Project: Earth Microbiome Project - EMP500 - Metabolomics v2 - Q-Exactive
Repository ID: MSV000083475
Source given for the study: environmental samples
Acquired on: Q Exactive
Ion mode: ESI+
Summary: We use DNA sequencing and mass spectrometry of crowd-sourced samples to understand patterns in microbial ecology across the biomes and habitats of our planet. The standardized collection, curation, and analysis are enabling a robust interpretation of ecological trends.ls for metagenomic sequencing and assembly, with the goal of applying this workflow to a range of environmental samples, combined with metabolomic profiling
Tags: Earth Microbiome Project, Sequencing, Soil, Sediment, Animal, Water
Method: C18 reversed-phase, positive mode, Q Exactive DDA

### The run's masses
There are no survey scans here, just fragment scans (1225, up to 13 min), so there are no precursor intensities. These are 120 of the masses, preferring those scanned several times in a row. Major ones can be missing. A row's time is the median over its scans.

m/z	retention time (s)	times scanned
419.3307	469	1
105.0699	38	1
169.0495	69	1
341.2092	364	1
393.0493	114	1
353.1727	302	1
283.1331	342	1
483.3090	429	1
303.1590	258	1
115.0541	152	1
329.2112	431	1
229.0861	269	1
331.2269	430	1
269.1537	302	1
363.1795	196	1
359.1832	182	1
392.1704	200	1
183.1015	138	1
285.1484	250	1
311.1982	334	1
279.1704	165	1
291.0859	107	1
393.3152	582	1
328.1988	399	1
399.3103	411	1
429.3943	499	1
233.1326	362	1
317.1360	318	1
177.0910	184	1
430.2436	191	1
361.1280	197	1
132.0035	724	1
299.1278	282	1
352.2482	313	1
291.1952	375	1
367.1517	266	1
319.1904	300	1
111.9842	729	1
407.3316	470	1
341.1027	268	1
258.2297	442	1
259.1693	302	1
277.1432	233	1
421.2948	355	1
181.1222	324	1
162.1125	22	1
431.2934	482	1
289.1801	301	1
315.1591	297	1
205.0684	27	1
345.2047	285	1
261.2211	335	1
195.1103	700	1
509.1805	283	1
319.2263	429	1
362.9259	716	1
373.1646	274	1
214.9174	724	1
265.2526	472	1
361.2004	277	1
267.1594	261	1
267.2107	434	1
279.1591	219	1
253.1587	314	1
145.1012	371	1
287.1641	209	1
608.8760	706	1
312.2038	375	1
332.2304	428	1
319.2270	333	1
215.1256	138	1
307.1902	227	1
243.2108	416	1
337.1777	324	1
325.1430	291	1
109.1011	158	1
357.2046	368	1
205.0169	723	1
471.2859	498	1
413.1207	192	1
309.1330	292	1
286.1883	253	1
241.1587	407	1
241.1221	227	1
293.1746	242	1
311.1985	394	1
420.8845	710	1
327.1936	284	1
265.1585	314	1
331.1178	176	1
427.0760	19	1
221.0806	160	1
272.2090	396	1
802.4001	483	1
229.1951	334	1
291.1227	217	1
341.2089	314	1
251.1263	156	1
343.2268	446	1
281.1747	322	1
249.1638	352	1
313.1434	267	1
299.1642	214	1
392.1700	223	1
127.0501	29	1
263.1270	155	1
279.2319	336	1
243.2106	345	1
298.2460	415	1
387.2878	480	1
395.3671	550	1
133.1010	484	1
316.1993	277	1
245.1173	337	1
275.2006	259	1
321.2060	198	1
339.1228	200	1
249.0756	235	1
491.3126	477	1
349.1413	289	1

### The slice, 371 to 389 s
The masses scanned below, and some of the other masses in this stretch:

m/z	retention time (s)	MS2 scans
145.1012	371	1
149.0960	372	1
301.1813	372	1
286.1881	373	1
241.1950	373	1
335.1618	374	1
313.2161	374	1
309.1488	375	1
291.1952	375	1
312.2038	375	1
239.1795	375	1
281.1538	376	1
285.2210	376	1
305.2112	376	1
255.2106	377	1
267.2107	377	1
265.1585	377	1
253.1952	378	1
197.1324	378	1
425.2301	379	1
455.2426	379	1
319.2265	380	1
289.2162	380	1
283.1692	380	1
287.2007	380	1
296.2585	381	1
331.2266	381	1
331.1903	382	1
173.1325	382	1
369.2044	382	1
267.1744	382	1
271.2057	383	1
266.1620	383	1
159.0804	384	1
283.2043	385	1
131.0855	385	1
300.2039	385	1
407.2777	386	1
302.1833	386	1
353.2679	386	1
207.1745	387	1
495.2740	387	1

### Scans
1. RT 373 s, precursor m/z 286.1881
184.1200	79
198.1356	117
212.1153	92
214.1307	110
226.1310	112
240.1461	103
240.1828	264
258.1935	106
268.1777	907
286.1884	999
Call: Neutral losses: H2O to 268.1777, CO to 258.1935, CH2O2 to 240.1828, C2H6O to 240.1461. Formula: undetermined. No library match.

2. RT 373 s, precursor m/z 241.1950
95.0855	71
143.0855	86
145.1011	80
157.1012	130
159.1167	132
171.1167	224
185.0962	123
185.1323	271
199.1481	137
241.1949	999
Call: The ion is C18H25+.
Peaks:
95.0855 C7H11+
143.0855 C11H11+ (loss of C7H14)
157.1012 C12H13+ (loss of C6H12)
171.1167 C13H15+ (loss of C5H10)
185.1323 C14H17+ (loss of C4H8)
199.1481 C15H19+ (loss of C3H6)
241.1949 C18H25+ precursor

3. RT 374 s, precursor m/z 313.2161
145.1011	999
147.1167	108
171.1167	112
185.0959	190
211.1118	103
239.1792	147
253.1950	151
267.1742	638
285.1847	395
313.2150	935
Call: The ion is C21H29O2+.
Peaks:
171.1167 C13H15+
185.0959 C13H13O+
211.1118 C15H15O+
239.1792 C18H23+ (loss of C3H6O2)
253.1950 C19H25+ (loss of C2H4O2)
267.1742 C19H23O+ (loss of C2H6O)
285.1847 C19H25O2+ (loss of C2H4)
313.2150 C21H29O2+ precursor

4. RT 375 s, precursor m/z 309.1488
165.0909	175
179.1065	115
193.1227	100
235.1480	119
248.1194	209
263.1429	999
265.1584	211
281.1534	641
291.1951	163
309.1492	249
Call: The ion is C20H21O3+.
Peaks:
165.0909 C10H13O2+
179.1065 C11H15O2+
193.1227 C12H17O2+
235.1480 C18H19+ (loss of C2H2O3)
248.1194 C18H16O+•
263.1429 C19H19O+ (loss of CH2O2)
265.1584 C19H21O+ (loss of CO2)
281.1534 C19H21O2+ (loss of CO)
309.1492 C20H21O3+ precursor

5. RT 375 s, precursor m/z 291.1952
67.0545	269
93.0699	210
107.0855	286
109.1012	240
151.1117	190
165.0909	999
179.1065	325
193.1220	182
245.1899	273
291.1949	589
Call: The ion is C18H27O3+.
Peaks:
67.0545 C5H7+
93.0699 C7H9+
107.0855 C8H11+
109.1012 C8H13+
151.1117 C10H15O+
165.0909 C10H13O2+
179.1065 C11H15O2+
193.1220 C12H17O2+ (loss of C6H10O)
245.1899 C17H25O+ (loss of CH2O2)
291.1949 C18H27O3+ precursor

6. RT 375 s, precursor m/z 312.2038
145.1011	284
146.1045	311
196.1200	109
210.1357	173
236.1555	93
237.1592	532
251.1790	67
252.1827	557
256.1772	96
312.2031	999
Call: Neutral losses: C2H4O2 to 252.1827. Formula: undetermined. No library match.

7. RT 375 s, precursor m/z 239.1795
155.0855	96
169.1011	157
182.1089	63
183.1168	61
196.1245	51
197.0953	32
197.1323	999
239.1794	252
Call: The ion is C18H23+.
Peaks:
155.0855 C12H11+ (loss of C6H12)
169.1011 C13H13+ (loss of C5H10)
183.1168 C14H15+ (loss of C4H8)
197.1323 C15H17+ (loss of C3H6)
239.1794 C18H23+ precursor

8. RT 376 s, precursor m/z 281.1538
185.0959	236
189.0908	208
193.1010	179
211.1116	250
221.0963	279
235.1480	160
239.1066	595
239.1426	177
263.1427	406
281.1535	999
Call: The ion is C19H21O2+.
Peaks:
185.0959 C13H13O+ (loss of C6H8O)
189.0908 C12H13O2+ (loss of C7H8)
193.1010 C15H13+ (loss of C4H8O2)
211.1116 C15H15O+ (loss of C4H6O)
221.0963 C16H13O+ (loss of C3H8O)
235.1480 C18H19+ (loss of CH2O2)
239.1066 C16H15O2+ (loss of C3H6)
239.1426 C17H19O+ (loss of C2H2O)
263.1427 C19H19O+ (loss of H2O)
281.1535 C19H21O2+ precursor

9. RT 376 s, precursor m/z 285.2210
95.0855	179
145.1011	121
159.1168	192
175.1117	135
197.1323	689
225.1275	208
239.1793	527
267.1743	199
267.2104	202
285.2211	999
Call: The ion is C20H29O+.
Peaks:
95.0855 C7H11+
175.1117 C12H15O+
197.1323 C15H17+ (loss of C5H12O)
239.1793 C18H23+ (loss of C2H6O)
267.2104 C20H27+ (loss of H2O)
285.2211 C20H29O+ precursor

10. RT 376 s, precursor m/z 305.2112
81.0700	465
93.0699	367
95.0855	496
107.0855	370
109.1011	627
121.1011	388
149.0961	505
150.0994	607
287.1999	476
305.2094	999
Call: The ion is C19H29O3+.
Peaks:
81.0700 C6H9+
93.0699 C7H9+
95.0855 C7H11+
107.0855 C8H11+
109.1011 C8H13+
149.0961 C10H13O+
287.1999 C19H27O2+ (loss of H2O)
305.2094 C19H29O3+ precursor

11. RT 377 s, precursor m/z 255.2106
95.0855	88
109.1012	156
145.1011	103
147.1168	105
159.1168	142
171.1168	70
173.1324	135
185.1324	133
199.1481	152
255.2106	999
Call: The ion is C19H27+.
Peaks:
95.0855 C7H11+
109.1012 C8H13+
171.1168 C13H15+ (loss of C6H12)
173.1324 C13H17+ (loss of C6H10)
185.1324 C14H17+ (loss of C5H10)
199.1481 C15H19+ (loss of C4H8)
255.2106 C19H27+ precursor

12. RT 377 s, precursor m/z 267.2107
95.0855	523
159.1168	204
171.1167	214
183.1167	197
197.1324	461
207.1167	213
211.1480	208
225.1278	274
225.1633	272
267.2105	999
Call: The ion is C20H27+.
Peaks:
95.0855 C7H11+
171.1167 C13H15+ (loss of C7H12)
183.1167 C14H15+ (loss of C6H12)
197.1324 C15H17+ (loss of C5H10)
211.1480 C16H19+ (loss of C4H8)
225.1633 C17H21+ (loss of C3H6)
267.2105 C20H27+ precursor

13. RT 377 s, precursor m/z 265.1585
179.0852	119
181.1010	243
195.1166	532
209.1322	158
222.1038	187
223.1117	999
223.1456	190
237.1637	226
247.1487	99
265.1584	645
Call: The ion is C19H21O+.
Peaks:
179.0852 C14H11+ (loss of C5H10O)
181.1010 C14H13+ (loss of C5H8O)
195.1166 C15H15+ (loss of C4H6O)
209.1322 C16H17+ (loss of C3H4O)
222.1038 C16H14O+•
223.1117 C16H15O+ (loss of C3H6)
237.1637 C18H21+ (loss of CO)
247.1487 C19H19+ (loss of H2O)
265.1584 C19H21O+ precursor

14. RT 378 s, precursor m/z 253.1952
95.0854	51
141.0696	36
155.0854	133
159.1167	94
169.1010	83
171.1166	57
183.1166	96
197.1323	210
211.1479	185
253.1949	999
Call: The ion is C19H25+.
Peaks:
95.0854 C7H11+
141.0696 C11H9+
155.0854 C12H11+ (loss of C7H14)
169.1010 C13H13+ (loss of C6H12)
171.1166 C13H15+ (loss of C6H10)
183.1166 C14H15+ (loss of C5H10)
197.1323 C15H17+ (loss of C4H8)
211.1479 C16H19+ (loss of C3H6)
253.1949 C19H25+ precursor

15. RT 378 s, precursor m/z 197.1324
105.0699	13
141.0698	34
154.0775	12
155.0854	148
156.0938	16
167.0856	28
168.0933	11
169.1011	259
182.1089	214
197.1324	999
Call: The ion is C15H17+.
Peaks:
105.0699 C8H9+ (loss of C7H8)
141.0698 C11H9+ (loss of C4H8)
155.0854 C12H11+ (loss of C3H6)
167.0856 C13H11+ (loss of C2H6)
169.1011 C13H13+ (loss of C2H4)
182.1089 C14H14+•
197.1324 C15H17+ precursor

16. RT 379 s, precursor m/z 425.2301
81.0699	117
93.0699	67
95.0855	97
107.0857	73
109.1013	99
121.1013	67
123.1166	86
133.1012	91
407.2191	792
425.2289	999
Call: Ion formula probably C24H34NaO5+.
Peaks:
81.0699 C6H9+
93.0699 C7H9+
95.0855 C7H11+
107.0857 C8H11+
109.1013 C8H13+
123.1166 C9H15+
407.2191 C24H32NaO4+ (loss of H2O)
425.2289 C24H34NaO5+ precursor

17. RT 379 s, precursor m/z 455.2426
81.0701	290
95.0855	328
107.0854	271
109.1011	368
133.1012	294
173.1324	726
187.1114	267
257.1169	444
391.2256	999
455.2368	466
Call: The ion is C27H35O6+.
Peaks:
81.0701 C6H9+
95.0855 C7H11+
107.0854 C8H11+
109.1011 C8H13+
173.1324 C13H17+
187.1114 C13H15O+
257.1169 C16H17O3+
391.2256 C26H31O3+ (loss of CH2O2 + H2O)

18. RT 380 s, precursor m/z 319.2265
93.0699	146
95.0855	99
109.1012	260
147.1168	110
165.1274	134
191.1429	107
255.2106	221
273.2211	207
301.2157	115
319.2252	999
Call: The ion is C20H31O3+. Class: Prenol lipids.
Peaks:
93.0699 C7H9+
95.0855 C7H11+
109.1012 C8H13+
165.1274 C11H17O+
191.1429 C13H19O+
255.2106 C19H27+ (loss of CH2O2 + H2O)
273.2211 C19H29O+ (loss of CH2O2)
301.2157 C20H29O2+ (loss of H2O)
319.2252 C20H31O3+ precursor

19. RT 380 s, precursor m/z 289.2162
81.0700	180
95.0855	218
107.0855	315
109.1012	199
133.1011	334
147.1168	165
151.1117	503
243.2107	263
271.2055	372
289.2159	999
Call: The ion is C19H29O2+.
Peaks:
81.0700 C6H9+
95.0855 C7H11+
107.0855 C8H11+
109.1012 C8H13+
151.1117 C10H15O+
243.2107 C18H27+ (loss of CH2O2)
271.2055 C19H27O+ (loss of H2O)
289.2159 C19H29O2+ precursor

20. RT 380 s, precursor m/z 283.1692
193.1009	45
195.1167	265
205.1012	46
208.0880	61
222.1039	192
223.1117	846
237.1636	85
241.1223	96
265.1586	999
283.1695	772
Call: The ion is C19H23O2+.
Peaks:
193.1009 C15H13+ (loss of C4H10O2)
195.1167 C15H15+ (loss of C4H8O2)
205.1012 C16H13+
222.1039 C16H14O+•
223.1117 C16H15O+ (loss of C3H8O)
237.1636 C18H21+ (loss of CH2O2)
241.1223 C16H17O2+ (loss of C3H6)
265.1586 C19H21O+ (loss of H2O)
283.1695 C19H23O2+ precursor

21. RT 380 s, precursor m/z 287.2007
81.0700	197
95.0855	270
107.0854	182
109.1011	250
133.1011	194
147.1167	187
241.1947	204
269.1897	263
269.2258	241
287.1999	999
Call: The ion is C19H27O2+.
Peaks:
81.0700 C6H9+
95.0855 C7H11+
107.0854 C8H11+
109.1011 C8H13+
241.1947 C18H25+ (loss of CH2O2)
269.1897 C19H25O+ (loss of H2O)
287.1999 C19H27O2+ precursor

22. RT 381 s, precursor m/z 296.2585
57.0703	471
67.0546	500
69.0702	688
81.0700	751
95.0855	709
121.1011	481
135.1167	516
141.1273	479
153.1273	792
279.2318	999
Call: The ion is C18H34NO2+.
Peaks:
57.0703 C4H9+
67.0546 C5H7+
69.0702 C5H9+
81.0700 C6H9+
95.0855 C7H11+
135.1167 C10H15+
141.1273 C9H17O+
153.1273 C10H17O+
279.2318 C18H31O2+ (loss of NH3)

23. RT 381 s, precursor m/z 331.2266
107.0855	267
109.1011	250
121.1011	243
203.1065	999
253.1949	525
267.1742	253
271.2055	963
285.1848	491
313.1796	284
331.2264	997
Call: The ion is C21H31O3+. Class: Prenol lipids.
Peaks:
107.0855 C8H11+
109.1011 C8H13+
203.1065 C13H15O2+
253.1949 C19H25+ (loss of C2H6O3)
267.1742 C19H23O+
271.2055 C19H27O+ (loss of C2H4O2)
285.1848 C19H25O2+ (loss of C2H6O)
331.2264 C21H31O3+ precursor

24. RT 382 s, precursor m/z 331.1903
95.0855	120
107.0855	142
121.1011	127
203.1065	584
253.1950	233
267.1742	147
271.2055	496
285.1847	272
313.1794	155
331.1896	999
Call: Level 3: related to the [M+H-H2O]+ ion of 7-hydroxy-1,4a-dimethyl-9-oxo-7-propan-2-yl-2,3,4,4b,5,6,10,10a-octahydrophenanthrene-1-carboxylic acid, CC(C)C1(O)C=C2C(=O)CC3C(C)(C(=O)O)CCCC3(C)C2CC1, with +O -H2 (+13.9793 Da). That gives C20H27O4+. The formula is firmer than the structure.
Peaks:
95.0855 C7H11+
107.0855 C8H11+
203.1065 C13H15O2+
253.1950 C19H25+ (loss of CH2O4)
267.1742 C19H23O+ (loss of CH2O2 + H2O)
285.1847 C19H25O2+ (loss of CH2O2)
313.1794 C20H25O3+ (loss of H2O)
331.1896 C20H27O4+ precursor

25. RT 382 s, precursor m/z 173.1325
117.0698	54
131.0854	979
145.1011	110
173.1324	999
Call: The ion is C13H17+.
Peaks:
117.0698 C9H9+ (loss of C4H8)
173.1324 C13H17+ precursor

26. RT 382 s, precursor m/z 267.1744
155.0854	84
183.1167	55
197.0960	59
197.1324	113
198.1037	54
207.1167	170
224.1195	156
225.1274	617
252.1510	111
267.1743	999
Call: The ion is C19H23O+.
Peaks:
155.0854 C12H11+
183.1167 C14H15+ (loss of C5H8O)
197.0960 C14H13O+ (loss of C5H10)
197.1324 C15H17+ (loss of C4H6O)
207.1167 C16H15+ (loss of C3H8O)
224.1195 C16H16O+•
225.1274 C16H17O+ (loss of C3H6)
252.1510 C18H20O+•
267.1743 C19H23O+ precursor

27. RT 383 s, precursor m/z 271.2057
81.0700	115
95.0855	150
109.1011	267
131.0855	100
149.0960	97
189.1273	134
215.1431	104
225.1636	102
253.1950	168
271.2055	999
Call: The ion is C19H27O+.
Peaks:
81.0700 C6H9+
95.0855 C7H11+
109.1011 C8H13+
149.0960 C10H13O+
189.1273 C13H17O+ (loss of C6H10)
215.1431 C15H19O+ (loss of C4H8)
225.1636 C17H21+ (loss of C2H6O)
253.1950 C19H25+ (loss of H2O)
271.2055 C19H27O+ precursor

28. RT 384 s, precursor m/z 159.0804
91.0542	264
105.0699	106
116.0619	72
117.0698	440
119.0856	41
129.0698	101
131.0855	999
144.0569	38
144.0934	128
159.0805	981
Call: The ion is C11H11O+.
Peaks:
91.0542 C7H7+ (loss of C4H4O)
105.0699 C8H9+ (loss of C3H2O)
117.0698 C9H9+ (loss of C2H2O)
129.0698 C10H9+ (loss of CH2O)
159.0805 C11H11O+ precursor

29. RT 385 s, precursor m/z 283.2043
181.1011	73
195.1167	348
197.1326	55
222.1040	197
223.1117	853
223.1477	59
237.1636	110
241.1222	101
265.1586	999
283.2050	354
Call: Neutral losses: C2H6O to 237.1636. Formula: undetermined. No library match.

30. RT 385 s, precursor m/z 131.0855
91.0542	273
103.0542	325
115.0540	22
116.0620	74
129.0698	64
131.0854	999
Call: The ion is C10H11+.
Peaks:
91.0542 C7H7+ (loss of C3H4)
103.0542 C8H7+ (loss of C2H4)
115.0540 C9H7+ (loss of CH4)
116.0620 C9H8+•

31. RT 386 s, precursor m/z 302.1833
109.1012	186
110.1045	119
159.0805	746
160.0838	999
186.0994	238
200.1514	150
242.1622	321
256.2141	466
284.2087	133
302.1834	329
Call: Neutral losses: C2H4O2 to 242.1622. Fragments with one fitting formula: 109.1012 C8H13+. Formula: undetermined. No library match.

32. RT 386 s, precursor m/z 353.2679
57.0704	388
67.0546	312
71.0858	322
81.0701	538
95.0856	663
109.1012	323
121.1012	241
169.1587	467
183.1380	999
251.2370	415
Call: The ion is C21H37O4+.
Peaks:
57.0704 C4H9+
67.0546 C5H7+
71.0858 C5H11+
81.0701 C6H9+
95.0856 C7H11+
109.1012 C8H13+
169.1587 C11H21O+
183.1380 C11H19O2+
251.2370 C17H31O+

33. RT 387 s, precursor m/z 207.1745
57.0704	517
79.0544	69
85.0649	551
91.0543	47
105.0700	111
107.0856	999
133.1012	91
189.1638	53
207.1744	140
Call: The ion is C14H23O+.
Peaks:
57.0704 C4H9+
79.0544 C6H7+
85.0649 C5H9O+
91.0543 C7H7+
105.0700 C8H9+
107.0856 C8H11+
189.1638 C14H21+ (loss of H2O)
207.1744 C14H23O+ precursor

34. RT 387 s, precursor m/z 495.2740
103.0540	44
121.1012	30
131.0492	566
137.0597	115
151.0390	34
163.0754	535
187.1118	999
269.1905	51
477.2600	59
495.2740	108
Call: The ion is best explained as C30H39O6+.
Peaks:
103.0540 C8H7+
131.0492 C9H7O+
137.0597 C8H9O2+
163.0754 C10H11O2+
187.1118 C13H15O+
269.1905 C19H25O+
495.2740 C30H39O6+ precursor

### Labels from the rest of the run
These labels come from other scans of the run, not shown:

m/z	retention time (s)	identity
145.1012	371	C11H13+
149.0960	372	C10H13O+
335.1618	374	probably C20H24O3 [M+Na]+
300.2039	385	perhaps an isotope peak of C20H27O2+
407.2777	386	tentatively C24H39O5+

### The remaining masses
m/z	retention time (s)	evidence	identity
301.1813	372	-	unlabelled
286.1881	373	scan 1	unlabelled
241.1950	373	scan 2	C18H25+
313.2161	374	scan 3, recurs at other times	C21H29O2+ (perhaps background, or a peak's tail)
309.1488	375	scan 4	C20H21O3+
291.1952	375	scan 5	C18H27O3+
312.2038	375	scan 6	unlabelled
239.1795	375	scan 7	C18H23+
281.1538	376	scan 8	C19H21O2+
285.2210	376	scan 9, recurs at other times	C20H29O+ (perhaps background, or a peak's tail)
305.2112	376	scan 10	C19H29O3+
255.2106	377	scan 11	C19H27+
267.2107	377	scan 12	C20H27+
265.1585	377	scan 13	C19H21O+
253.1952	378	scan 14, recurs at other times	C19H25+ (perhaps background, or a peak's tail)
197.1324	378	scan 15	C15H17+
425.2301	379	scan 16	tentatively C24H34NaO5+
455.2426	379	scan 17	C27H35O6+
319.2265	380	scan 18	C20H31O3+
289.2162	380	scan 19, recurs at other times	C19H29O2+ (perhaps background, or a peak's tail)
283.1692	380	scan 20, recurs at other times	C19H23O2+ (perhaps background, or a peak's tail)
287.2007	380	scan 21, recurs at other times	C19H27O2+ (perhaps background, or a peak's tail)
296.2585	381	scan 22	C18H34NO2+
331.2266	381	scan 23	C21H31O3+
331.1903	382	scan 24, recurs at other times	C20H27O4+ (perhaps background, or a peak's tail)
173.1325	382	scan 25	C13H17+
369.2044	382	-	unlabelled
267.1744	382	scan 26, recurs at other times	C19H23O+ (perhaps background, or a peak's tail)
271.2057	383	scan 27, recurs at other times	C19H27O+ (perhaps background, or a peak's tail)
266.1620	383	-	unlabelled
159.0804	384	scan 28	C11H11O+
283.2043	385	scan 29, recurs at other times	unlabelled (perhaps background, or a peak's tail)
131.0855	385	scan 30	C10H11+
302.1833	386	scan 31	unlabelled
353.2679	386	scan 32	C21H37O4+
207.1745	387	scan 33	C14H23O+
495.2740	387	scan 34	C30H39O6+